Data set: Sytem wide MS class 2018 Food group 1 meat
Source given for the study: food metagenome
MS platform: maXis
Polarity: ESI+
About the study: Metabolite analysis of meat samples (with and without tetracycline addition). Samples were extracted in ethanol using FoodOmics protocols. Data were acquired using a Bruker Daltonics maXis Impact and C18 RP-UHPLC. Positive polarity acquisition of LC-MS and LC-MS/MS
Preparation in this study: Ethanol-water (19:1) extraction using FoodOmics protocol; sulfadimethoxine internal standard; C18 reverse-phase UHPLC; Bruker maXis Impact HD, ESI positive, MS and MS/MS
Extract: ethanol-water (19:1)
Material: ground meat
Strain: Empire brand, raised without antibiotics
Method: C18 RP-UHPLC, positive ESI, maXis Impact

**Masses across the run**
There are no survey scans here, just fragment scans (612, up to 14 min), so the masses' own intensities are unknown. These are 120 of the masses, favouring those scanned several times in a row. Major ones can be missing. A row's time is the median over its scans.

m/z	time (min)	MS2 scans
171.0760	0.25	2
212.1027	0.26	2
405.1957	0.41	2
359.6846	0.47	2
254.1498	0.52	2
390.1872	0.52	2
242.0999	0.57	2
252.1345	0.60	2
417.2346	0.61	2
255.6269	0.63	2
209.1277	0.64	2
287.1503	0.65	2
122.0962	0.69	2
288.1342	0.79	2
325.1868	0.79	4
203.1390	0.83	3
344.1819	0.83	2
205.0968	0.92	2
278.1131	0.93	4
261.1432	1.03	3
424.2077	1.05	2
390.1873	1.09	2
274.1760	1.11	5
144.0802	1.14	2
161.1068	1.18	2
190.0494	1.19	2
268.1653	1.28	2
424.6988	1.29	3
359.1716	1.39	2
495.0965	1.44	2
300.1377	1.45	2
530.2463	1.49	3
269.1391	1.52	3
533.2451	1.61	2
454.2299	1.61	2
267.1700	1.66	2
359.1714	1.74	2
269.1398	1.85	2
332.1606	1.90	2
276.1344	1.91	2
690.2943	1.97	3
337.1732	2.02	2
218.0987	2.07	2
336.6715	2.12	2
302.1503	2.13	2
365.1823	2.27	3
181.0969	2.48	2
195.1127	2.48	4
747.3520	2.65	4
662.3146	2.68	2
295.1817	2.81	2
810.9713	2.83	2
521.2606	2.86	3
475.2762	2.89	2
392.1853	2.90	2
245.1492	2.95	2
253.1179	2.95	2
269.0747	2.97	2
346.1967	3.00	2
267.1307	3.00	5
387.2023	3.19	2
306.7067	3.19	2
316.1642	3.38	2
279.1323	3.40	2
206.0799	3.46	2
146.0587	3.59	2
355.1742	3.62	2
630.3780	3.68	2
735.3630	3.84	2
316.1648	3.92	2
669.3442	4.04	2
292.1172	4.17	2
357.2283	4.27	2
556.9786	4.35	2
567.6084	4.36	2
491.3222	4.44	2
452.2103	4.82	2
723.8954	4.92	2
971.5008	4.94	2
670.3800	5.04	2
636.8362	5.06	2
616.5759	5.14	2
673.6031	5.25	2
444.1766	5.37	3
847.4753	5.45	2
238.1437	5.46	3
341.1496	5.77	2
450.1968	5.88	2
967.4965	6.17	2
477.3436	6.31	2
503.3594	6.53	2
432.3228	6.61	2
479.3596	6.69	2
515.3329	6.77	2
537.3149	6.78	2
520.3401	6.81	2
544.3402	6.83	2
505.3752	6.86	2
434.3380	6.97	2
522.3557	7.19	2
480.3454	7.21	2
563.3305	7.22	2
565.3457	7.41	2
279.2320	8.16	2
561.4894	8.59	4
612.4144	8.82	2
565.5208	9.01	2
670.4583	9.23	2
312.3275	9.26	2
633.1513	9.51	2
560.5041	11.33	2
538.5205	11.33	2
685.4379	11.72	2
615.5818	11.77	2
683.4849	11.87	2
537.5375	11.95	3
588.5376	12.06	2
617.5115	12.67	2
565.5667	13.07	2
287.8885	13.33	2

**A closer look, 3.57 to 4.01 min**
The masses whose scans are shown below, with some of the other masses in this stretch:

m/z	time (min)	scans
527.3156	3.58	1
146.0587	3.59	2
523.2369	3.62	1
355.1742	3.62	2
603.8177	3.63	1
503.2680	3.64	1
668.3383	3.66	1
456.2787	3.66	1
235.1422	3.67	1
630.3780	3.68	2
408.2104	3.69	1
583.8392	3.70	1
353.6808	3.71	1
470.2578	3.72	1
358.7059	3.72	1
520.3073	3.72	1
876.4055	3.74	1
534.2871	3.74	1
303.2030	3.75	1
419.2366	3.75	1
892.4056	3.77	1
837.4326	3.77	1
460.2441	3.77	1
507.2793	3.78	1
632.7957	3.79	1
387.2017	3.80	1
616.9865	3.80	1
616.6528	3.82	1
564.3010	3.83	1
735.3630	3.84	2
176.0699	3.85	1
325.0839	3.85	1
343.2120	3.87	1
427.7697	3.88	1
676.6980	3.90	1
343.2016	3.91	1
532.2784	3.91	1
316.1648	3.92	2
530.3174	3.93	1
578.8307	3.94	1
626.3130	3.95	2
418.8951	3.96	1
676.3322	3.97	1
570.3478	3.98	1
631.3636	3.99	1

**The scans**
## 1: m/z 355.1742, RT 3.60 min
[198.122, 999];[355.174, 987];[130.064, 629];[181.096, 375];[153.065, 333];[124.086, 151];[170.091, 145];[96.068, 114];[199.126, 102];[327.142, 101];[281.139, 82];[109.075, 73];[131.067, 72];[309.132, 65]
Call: Neutral losses: C2H4 to 327.142. Fragments with one fitting formula: 124.086 C6H10N3+. Formula: undetermined. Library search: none.

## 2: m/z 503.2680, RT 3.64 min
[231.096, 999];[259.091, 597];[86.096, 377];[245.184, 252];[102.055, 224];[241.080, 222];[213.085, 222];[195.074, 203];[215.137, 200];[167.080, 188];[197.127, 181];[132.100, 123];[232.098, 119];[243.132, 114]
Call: Fragments with one fitting formula: 102.055 C4H8NO2+, 86.096 C5H12N+. Often a marker: 86.096 (leucine or isoleucine immonium); isomers are possible. Formula: undetermined. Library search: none.

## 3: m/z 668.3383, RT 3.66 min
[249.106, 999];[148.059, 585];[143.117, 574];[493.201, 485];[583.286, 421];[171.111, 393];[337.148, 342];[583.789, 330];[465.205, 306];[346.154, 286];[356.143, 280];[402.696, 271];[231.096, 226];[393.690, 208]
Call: C28H51KN7O9+; most likely C28H51N7O9 as [M+K]+. No structure assigned. Another ion of the same compound would help confirm this.
Peak formulas, by exact mass:
  m/z 583.286 C24H44KN6O8+ loss of C4H7NO

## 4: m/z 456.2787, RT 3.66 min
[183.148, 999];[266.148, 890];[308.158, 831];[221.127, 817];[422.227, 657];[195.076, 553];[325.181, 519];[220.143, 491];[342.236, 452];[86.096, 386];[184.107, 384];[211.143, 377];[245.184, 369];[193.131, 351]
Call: Fragments with one fitting formula: 86.096 C5H12N+. Often a marker: 86.096 (leucine or isoleucine immonium); isomers are possible. Formula: undetermined. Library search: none.

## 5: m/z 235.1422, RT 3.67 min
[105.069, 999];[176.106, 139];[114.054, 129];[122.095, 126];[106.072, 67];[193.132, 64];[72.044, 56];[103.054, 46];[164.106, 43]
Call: Fragments with one fitting formula: 122.095 C8H12N+, 105.069 C8H9+, 72.044 C3H6NO+. Formula: undetermined. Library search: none.

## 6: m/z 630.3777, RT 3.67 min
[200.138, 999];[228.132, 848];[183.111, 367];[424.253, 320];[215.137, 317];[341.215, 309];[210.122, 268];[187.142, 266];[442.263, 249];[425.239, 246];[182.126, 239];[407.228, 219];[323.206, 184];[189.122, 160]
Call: Comes out with scan 3, and together they fit one molecule, C28H51N7O9, as [M+K]+ there and [M+H]+ here. So this ion is probably C28H52N7O9+.
Peak formulas, by exact mass:
  m/z 425.239 C20H33N4O6+
  m/z 228.132 C8H16N6O2+•
  m/z 182.126 C7H14N6+•

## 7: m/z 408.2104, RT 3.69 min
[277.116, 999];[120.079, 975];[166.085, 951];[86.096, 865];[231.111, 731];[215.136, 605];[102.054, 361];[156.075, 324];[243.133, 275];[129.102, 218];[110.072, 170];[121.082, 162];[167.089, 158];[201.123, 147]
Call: C20H30N3O6+; most likely C20H29N3O6 as [M+H]+. No structure assigned.
Peak formulas, by exact mass:
  m/z 277.116 C14H17N2O4+ loss of C6H13NO2
  m/z 243.133 C11H19N2O4+ loss of C9H11NO2
  m/z 201.123 C9H17N2O3+
  m/z 166.085 C9H12NO2+
  m/z 129.102 C6H13N2O+
  m/z 110.072 C5H8N3+
  m/z 102.054 C4H8NO2+
  m/z 86.096 C5H12N+
Structure candidates for C20H29N3O6 [M+H]+, most likely first:
  0.17 Ile-Glu-Phe, CCC(C)C(N)C(=O)NC(CCC(=O)O)C(=O)NC(Cc1ccccc1)C(=O)O
  0.13 Leu-Glu-Phe, CC(C)CC(N)C(=O)NC(CCC(=O)O)C(=O)NC(Cc1ccccc1)C(=O)O
  0.70 something else

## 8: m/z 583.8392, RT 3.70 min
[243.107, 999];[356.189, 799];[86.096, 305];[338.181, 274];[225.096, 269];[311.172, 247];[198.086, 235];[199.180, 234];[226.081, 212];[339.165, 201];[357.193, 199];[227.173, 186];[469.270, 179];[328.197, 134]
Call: Fragments with one fitting formula: 86.096 C5H12N+. Often a marker: 86.096 (leucine or isoleucine immonium); isomers are possible. Formula: undetermined. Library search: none.

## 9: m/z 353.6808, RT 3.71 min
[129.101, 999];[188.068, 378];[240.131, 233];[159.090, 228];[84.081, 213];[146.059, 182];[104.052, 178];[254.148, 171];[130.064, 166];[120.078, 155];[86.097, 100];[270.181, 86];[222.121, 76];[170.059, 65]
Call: Fragments with one fitting formula: 86.097 C5H12N+, 84.081 C5H10N+. Often a marker: 84.081 (lysine or pipecolate immonium); isomers are possible. Formula: undetermined. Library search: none.

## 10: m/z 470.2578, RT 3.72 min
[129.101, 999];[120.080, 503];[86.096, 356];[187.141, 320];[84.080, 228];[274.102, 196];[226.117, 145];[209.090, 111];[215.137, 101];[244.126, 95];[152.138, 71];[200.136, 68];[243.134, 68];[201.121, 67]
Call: Fragments with one fitting formula: 120.080 C8H10N+, 86.096 C5H12N+. Often a marker: 120.080 (phenylalanine immonium), 86.096 (leucine or isoleucine immonium); isomers are possible. Formula: undetermined. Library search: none.

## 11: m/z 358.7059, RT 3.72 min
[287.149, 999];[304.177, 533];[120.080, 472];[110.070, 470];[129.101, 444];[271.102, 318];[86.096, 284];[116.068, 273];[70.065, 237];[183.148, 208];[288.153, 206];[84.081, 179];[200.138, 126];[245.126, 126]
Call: Fragments with one fitting formula: 86.096 C5H12N+, 84.081 C5H10N+, 70.065 C4H8N+. Often a marker: 86.096 (leucine or isoleucine immonium), 84.081 (lysine or pipecolate immonium), 70.065 (proline immonium); isomers are possible. Formula: undetermined. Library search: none.

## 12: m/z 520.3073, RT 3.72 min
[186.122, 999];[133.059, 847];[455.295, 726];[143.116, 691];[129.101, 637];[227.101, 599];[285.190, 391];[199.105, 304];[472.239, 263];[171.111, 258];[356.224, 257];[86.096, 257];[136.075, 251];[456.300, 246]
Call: Fragments with one fitting formula: 86.096 C5H12N+. Often a marker: 86.096 (leucine or isoleucine immonium); isomers are possible. Formula: undetermined. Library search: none.

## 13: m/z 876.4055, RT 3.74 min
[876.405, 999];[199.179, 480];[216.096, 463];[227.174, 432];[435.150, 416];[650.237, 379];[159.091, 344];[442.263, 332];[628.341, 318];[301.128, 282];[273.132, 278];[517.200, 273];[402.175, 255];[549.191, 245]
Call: Fragments with one fitting formula: 159.091 C10H11N2+. Often a marker: 159.091 (tryptophan immonium); isomers are possible. Formula: undetermined. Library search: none.

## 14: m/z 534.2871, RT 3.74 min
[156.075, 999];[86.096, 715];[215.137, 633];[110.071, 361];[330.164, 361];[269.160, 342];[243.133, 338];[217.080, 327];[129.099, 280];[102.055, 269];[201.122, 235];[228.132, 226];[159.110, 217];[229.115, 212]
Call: Fragments with one fitting formula: 110.071 C5H8N3+, 102.055 C4H8NO2+, 86.096 C5H12N+. Often a marker: 110.071 (histidine immonium), 86.096 (leucine or isoleucine immonium); isomers are possible. Formula: undetermined. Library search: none.

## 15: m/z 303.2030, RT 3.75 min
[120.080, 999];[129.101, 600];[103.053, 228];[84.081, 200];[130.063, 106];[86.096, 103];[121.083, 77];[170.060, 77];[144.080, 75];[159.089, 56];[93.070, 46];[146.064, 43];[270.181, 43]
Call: Fragments with one fitting formula: 120.080 C8H10N+, 103.053 C8H7+, 86.096 C5H12N+, 84.081 C5H10N+. Often a marker: 120.080 (phenylalanine immonium), 84.081 (lysine or pipecolate immonium); isomers are possible. Formula: undetermined. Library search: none.

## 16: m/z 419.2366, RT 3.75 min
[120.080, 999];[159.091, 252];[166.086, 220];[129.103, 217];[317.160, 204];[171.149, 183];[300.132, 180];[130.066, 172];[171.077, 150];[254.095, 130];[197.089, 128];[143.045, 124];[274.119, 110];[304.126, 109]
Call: Fragments with one fitting formula: 159.091 C10H11N2+, 143.045 C5H7N2O3+, 130.066 C9H8N+, 129.103 C6H13N2O+, 120.080 C8H10N+. Often a marker: 159.091 (tryptophan immonium), 130.066 (indole methylene), 120.080 (phenylalanine immonium); isomers are possible. Formula: undetermined. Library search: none.

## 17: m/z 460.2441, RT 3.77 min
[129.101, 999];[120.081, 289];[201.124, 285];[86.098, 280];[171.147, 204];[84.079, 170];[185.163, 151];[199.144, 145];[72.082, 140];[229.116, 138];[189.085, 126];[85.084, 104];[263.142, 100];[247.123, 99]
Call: Fragments with one fitting formula: 120.081 C8H10N+, 72.082 C4H10N+. Often a marker: 120.081 (phenylalanine immonium); isomers are possible. Formula: undetermined. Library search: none.

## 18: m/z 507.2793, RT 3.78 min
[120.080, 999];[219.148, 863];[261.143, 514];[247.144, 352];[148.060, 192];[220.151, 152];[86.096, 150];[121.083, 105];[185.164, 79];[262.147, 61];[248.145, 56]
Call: C25H39N4O7+; most likely C25H38N4O7 as [M+H]+. No structure assigned.
Peak formulas, by exact mass:
  m/z 261.143 C11H21N2O5+
  m/z 247.144 C14H19N2O2+
  m/z 219.148 C13H19N2O+
  m/z 185.164 C10H21N2O+
  m/z 148.060 C5H10NO4+
  m/z 120.080 C8H10N+
  m/z 86.096 C5H12N+
Structure candidates for C25H38N4O7 [M+H]+, most likely first:
  0.18 CC(C)CC(NC(=O)C(NC(=O)C(N)Cc1ccccc1)C(C)C)C(=O)NC(CCC(=O)O)C(=O)O (in silico)
  0.03 CCC(C)C(NC(=O)C(NC(=O)C(N)Cc1ccccc1)C(C)C)C(=O)NC(CCC(=O)O)C(=O)O (in silico)
  0.79 something else

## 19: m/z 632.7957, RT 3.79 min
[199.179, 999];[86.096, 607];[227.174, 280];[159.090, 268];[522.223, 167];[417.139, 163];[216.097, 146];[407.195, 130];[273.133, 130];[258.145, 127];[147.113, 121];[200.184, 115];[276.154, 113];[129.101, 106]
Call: Fragments with one fitting formula: 147.113 C6H15N2O2+, 86.096 C5H12N+. Often a marker: 86.096 (leucine or isoleucine immonium); isomers are possible. Formula: undetermined. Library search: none.

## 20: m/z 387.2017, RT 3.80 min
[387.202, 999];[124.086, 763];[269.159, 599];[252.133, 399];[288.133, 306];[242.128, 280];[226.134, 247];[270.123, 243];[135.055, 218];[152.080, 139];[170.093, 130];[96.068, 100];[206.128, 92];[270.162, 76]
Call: Fragments with one fitting formula: 124.086 C6H10N3+. Candidate ion formulas, none certain: C20H27N4O4+, score 0.31. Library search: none.

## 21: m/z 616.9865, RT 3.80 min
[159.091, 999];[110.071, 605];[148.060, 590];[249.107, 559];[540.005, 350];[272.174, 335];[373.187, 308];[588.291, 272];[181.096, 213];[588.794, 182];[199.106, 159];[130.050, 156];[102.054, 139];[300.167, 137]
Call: Fragments with one fitting formula: 159.091 C10H11N2+, 130.050 C5H8NO3+, 110.071 C5H8N3+, 102.054 C4H8NO2+. Often a marker: 159.091 (tryptophan immonium), 110.071 (histidine immonium); isomers are possible. Formula: undetermined. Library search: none.

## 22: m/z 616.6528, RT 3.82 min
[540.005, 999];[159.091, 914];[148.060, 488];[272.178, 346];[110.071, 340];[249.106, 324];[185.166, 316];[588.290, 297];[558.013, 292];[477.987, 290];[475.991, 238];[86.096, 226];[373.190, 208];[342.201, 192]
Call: Fragments with one fitting formula: 159.091 C10H11N2+, 110.071 C5H8N3+, 86.096 C5H12N+. Often a marker: 159.091 (tryptophan immonium), 110.071 (histidine immonium), 86.096 (leucine or isoleucine immonium); isomers are possible. Formula: undetermined. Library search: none.

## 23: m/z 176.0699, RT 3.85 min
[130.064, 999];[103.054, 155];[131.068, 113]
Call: Tentatively Indole-3-acetic acid, O=C(O)Cc1c[nH]c2ccccc12 (C10H9NO2, [M+H]+).
Peak formulas, by exact mass:
  m/z 130.064 C9H8N+ loss of CH2O2
  m/z 103.054 C8H7+ loss of C2H3NO2
Structure candidates for C10H9NO2 [M+H]+, most likely first:
  0.55 Indole-3-acetic acid, O=C(O)Cc1c[nH]c2ccccc12
  0.45 something else

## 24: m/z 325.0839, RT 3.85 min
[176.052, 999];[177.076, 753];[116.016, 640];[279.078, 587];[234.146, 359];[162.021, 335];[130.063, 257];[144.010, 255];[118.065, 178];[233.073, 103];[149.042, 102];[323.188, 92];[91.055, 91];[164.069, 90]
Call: Neutral losses: CH2O2 to 279.078. Fragments with one fitting formula: 118.065 C8H8N+, 91.055 C7H7+. Candidate ion formulas, none certain: C14H17N2O5S+, score 0.22. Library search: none.

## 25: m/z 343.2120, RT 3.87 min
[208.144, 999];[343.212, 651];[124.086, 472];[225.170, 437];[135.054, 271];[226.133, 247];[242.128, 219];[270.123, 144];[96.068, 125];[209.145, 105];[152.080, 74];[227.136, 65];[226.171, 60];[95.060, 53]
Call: Fragments with one fitting formula: 124.086 C6H10N3+, 95.060 C5H7N2+. Candidate ion formulas, none certain: C19H27N4O2+, score 0.09. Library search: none.

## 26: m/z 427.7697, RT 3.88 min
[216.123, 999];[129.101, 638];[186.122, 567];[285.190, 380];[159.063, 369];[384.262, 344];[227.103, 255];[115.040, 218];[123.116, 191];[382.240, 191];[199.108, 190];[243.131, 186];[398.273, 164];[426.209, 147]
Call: Fragments with one fitting formula: 123.116 C9H15+, 115.040 C5H7O3+. Formula: undetermined. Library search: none.

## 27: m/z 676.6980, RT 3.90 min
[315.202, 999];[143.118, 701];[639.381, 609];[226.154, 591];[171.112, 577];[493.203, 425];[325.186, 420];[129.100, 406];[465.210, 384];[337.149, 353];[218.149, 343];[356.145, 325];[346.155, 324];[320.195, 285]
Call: Formula: undetermined. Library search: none.

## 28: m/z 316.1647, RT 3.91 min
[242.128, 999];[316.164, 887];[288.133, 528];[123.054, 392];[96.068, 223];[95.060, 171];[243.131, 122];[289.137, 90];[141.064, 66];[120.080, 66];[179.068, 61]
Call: Neutral losses: C2H4 to 288.133. Fragments with one fitting formula: 120.080 C8H10N+, 95.060 C5H7N2+. Candidate ion formulas, none certain: C17H22N3O3+, score 0.31. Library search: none.

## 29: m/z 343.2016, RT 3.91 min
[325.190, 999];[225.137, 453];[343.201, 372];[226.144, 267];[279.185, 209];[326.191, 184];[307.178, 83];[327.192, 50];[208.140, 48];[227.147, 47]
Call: C20H27N2O3+; most likely C20H26N2O3 as [M+H]+. No structure assigned.
Peak formulas, by exact mass:
  m/z 343.201 precursor
  m/z 325.190 C20H25N2O2+ loss of H2O
  m/z 279.185 C19H23N2+ loss of CH2O2 + H2O
  m/z 226.144 C12H20NO3+ loss of C8H7N
  m/z 225.137 C15H17N2+ loss of C5H10O3

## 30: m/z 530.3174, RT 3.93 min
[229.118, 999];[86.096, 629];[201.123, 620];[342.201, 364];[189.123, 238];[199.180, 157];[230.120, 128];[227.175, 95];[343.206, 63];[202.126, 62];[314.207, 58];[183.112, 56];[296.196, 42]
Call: C24H44N5O8+; most likely C24H43N5O8 as [M+H]+. No structure assigned.
Peak formulas, by exact mass:
  m/z 342.201 C16H28N3O5+ loss of C8H16N2O3
  m/z 314.207 C15H28N3O4+
  m/z 296.196 C15H26N3O3+
  m/z 229.118 C10H17N2O4+
  m/z 227.175 C12H23N2O2+
  m/z 201.123 C9H17N2O3+
  m/z 199.180 C11H23N2O+
  m/z 189.123 C8H17N2O3+
  m/z 183.112 C9H15N2O2+
  m/z 86.096 C5H12N+

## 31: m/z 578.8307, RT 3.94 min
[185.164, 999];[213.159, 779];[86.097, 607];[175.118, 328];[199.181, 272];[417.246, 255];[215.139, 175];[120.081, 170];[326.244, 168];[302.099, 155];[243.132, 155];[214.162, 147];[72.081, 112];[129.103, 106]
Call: Fragments with one fitting formula: 129.103 C6H13N2O+, 120.081 C8H10N+, 86.097 C5H12N+, 72.081 C4H10N+. Often a marker: 120.081 (phenylalanine immonium), 86.097 (leucine or isoleucine immonium); isomers are possible. Formula: undetermined. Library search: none.

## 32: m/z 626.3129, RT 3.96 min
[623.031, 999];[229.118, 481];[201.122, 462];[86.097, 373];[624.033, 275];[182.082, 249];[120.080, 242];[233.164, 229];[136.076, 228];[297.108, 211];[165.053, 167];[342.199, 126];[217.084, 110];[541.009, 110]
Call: Fragments with one fitting formula: 120.080 C8H10N+, 86.097 C5H12N+. Often a marker: 120.080 (phenylalanine immonium), 86.097 (leucine or isoleucine immonium); isomers are possible. Formula: undetermined. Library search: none.

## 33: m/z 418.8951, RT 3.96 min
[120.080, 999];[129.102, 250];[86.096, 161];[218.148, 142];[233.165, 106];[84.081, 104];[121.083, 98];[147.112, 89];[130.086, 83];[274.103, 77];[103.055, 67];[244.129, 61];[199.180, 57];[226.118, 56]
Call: Fragments with one fitting formula: 120.080 C8H10N+, 103.055 C8H7+, 86.096 C5H12N+, 84.081 C5H10N+. Often a marker: 120.080 (phenylalanine immonium), 86.096 (leucine or isoleucine immonium); isomers are possible. Formula: undetermined. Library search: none.

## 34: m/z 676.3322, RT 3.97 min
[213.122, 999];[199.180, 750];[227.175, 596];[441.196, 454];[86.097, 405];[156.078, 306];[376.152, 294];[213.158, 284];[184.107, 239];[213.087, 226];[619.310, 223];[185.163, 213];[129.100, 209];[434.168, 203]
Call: Fragments with one fitting formula: 86.097 C5H12N+. Often a marker: 86.097 (leucine or isoleucine immonium); isomers are possible. Formula: undetermined. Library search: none.

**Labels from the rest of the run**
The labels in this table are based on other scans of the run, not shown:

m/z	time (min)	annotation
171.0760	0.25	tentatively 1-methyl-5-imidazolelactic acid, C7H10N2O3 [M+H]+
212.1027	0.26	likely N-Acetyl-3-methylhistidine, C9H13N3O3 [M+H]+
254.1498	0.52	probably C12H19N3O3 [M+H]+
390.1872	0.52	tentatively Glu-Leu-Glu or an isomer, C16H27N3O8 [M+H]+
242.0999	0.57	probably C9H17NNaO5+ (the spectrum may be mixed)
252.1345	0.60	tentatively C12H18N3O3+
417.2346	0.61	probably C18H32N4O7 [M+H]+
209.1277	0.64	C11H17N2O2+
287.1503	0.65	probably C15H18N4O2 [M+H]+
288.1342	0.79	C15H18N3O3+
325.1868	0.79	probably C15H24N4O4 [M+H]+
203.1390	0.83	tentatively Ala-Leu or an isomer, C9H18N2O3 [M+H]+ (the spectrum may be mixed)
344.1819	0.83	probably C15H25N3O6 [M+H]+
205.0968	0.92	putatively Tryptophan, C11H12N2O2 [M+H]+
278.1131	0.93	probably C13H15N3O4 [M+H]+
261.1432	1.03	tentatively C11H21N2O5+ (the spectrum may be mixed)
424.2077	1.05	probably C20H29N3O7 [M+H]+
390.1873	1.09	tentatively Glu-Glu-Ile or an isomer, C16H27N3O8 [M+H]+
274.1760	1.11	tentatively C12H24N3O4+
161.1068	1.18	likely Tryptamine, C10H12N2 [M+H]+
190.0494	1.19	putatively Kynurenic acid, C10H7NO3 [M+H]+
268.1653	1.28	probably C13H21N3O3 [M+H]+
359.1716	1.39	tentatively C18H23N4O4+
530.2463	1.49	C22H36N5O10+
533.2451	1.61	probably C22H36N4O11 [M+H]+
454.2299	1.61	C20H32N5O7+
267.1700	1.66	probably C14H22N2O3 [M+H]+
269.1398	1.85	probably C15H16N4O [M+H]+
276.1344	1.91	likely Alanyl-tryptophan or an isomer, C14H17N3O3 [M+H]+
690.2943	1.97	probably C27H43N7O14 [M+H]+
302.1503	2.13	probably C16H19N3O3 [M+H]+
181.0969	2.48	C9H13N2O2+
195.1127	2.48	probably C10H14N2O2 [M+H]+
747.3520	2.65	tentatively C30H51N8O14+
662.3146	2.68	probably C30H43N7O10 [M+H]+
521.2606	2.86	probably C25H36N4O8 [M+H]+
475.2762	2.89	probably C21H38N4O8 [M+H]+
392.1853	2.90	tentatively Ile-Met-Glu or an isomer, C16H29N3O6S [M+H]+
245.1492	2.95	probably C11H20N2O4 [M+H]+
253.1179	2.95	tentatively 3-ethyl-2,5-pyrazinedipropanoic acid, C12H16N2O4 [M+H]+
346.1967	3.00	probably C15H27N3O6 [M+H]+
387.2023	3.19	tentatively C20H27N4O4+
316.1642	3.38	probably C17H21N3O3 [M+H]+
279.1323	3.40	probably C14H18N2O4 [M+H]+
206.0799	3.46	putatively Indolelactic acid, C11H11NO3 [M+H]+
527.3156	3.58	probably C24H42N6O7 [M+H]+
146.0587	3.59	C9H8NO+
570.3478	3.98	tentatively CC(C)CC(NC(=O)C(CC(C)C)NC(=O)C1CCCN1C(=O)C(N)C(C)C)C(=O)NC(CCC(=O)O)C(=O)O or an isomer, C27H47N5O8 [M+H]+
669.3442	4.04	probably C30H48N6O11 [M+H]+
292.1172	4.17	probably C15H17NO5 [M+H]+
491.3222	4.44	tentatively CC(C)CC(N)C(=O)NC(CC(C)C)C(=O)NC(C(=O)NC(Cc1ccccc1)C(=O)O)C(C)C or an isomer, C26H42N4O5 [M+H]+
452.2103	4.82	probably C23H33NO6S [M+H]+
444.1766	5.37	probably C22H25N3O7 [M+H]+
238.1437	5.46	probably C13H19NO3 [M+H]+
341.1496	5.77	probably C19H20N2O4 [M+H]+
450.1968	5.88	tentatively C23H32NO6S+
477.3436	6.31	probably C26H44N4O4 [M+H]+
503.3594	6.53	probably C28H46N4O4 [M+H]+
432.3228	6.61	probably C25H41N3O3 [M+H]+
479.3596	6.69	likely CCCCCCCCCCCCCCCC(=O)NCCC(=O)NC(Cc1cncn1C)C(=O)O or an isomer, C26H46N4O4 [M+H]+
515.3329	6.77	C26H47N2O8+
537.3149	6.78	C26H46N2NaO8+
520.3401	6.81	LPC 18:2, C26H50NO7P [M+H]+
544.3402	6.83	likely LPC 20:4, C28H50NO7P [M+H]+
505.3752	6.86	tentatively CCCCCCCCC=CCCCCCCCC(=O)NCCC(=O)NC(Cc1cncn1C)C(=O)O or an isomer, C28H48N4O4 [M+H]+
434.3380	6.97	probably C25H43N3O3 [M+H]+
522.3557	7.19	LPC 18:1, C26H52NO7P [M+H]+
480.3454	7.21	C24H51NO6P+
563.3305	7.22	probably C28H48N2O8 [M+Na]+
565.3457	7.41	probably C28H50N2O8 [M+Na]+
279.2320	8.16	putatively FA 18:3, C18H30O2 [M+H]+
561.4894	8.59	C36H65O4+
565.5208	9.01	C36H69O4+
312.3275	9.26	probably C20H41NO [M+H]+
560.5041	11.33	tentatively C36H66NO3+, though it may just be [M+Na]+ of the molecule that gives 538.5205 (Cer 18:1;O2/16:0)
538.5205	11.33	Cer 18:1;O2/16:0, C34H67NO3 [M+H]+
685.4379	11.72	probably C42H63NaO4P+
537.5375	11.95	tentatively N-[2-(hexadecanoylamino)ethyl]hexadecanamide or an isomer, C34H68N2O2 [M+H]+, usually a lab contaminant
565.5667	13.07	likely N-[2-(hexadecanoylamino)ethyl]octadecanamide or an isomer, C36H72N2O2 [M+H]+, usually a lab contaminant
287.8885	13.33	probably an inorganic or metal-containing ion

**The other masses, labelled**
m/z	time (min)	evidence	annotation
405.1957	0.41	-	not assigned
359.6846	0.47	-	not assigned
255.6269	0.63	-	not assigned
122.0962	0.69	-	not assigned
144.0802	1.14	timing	probably [M+H-NH3]+ of the molecule that gives 161.1068 (likely Tryptamine)
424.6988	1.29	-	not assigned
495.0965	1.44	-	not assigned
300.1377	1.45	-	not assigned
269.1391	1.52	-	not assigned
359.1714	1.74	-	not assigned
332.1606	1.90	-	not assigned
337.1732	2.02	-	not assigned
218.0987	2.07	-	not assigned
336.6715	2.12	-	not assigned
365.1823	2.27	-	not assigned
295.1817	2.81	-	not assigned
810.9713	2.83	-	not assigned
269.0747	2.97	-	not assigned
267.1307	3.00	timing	probably [M+Na]+ of the molecule that gives 245.1492 (C11H20N2O4)
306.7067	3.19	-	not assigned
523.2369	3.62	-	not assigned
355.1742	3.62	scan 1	not assigned
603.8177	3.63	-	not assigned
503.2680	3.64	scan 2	not assigned
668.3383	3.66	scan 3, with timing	probably [M+K]+ of the molecule that gives 630.3780 (C28H51N7O9)
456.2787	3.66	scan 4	not assigned
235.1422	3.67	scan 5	not assigned
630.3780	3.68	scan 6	probably C28H51N7O9 [M+H]+
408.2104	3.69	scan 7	probably C20H29N3O6 [M+H]+
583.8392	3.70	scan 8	not assigned
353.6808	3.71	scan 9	not assigned
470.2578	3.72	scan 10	not assigned
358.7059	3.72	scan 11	not assigned
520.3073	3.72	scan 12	not assigned
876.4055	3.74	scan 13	not assigned
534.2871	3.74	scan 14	not assigned
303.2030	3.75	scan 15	not assigned
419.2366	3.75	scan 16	not assigned
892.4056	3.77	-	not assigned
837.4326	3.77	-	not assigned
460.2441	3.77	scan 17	not assigned
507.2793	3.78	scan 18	probably C25H38N4O7 [M+H]+
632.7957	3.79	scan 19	not assigned
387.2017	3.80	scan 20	not assigned
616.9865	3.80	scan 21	not assigned
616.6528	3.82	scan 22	not assigned
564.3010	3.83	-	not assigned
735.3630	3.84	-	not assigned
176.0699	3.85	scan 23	tentatively Indole-3-acetic acid, C10H9NO2 [M+H]+
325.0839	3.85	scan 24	not assigned
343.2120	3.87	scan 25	not assigned
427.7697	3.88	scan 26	not assigned
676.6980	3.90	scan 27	not assigned
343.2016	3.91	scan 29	probably C20H26N2O3 [M+H]+
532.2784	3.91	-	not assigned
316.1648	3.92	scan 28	not assigned
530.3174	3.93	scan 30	probably C24H43N5O8 [M+H]+
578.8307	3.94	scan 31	not assigned
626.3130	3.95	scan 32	not assigned
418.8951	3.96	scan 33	not assigned
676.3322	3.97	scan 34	not assigned
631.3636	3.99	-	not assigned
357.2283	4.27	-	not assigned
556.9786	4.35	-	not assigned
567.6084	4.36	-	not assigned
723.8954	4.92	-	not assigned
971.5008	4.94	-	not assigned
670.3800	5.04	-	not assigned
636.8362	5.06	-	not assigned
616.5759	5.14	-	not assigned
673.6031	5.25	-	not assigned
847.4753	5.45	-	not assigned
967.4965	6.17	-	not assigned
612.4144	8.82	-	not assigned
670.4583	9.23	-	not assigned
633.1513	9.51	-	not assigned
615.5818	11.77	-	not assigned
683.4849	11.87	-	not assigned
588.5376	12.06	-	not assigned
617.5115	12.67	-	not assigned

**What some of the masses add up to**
- At 1.18 min, 2 masses probably come from one molecule, likely Tryptamine (C10H12N2): 161.1068 [M+H]+ and 144.0802 [M+H-NH3]+.
- At 2.95 min, 2 masses probably come from one molecule, C11H20N2O4: 245.1492 [M+H]+ and 267.1307 [M+Na]+.
- At 3.68 min, 2 masses probably come from one molecule, C28H51N7O9: 630.3780 [M+H]+ and 668.3383 [M+K]+.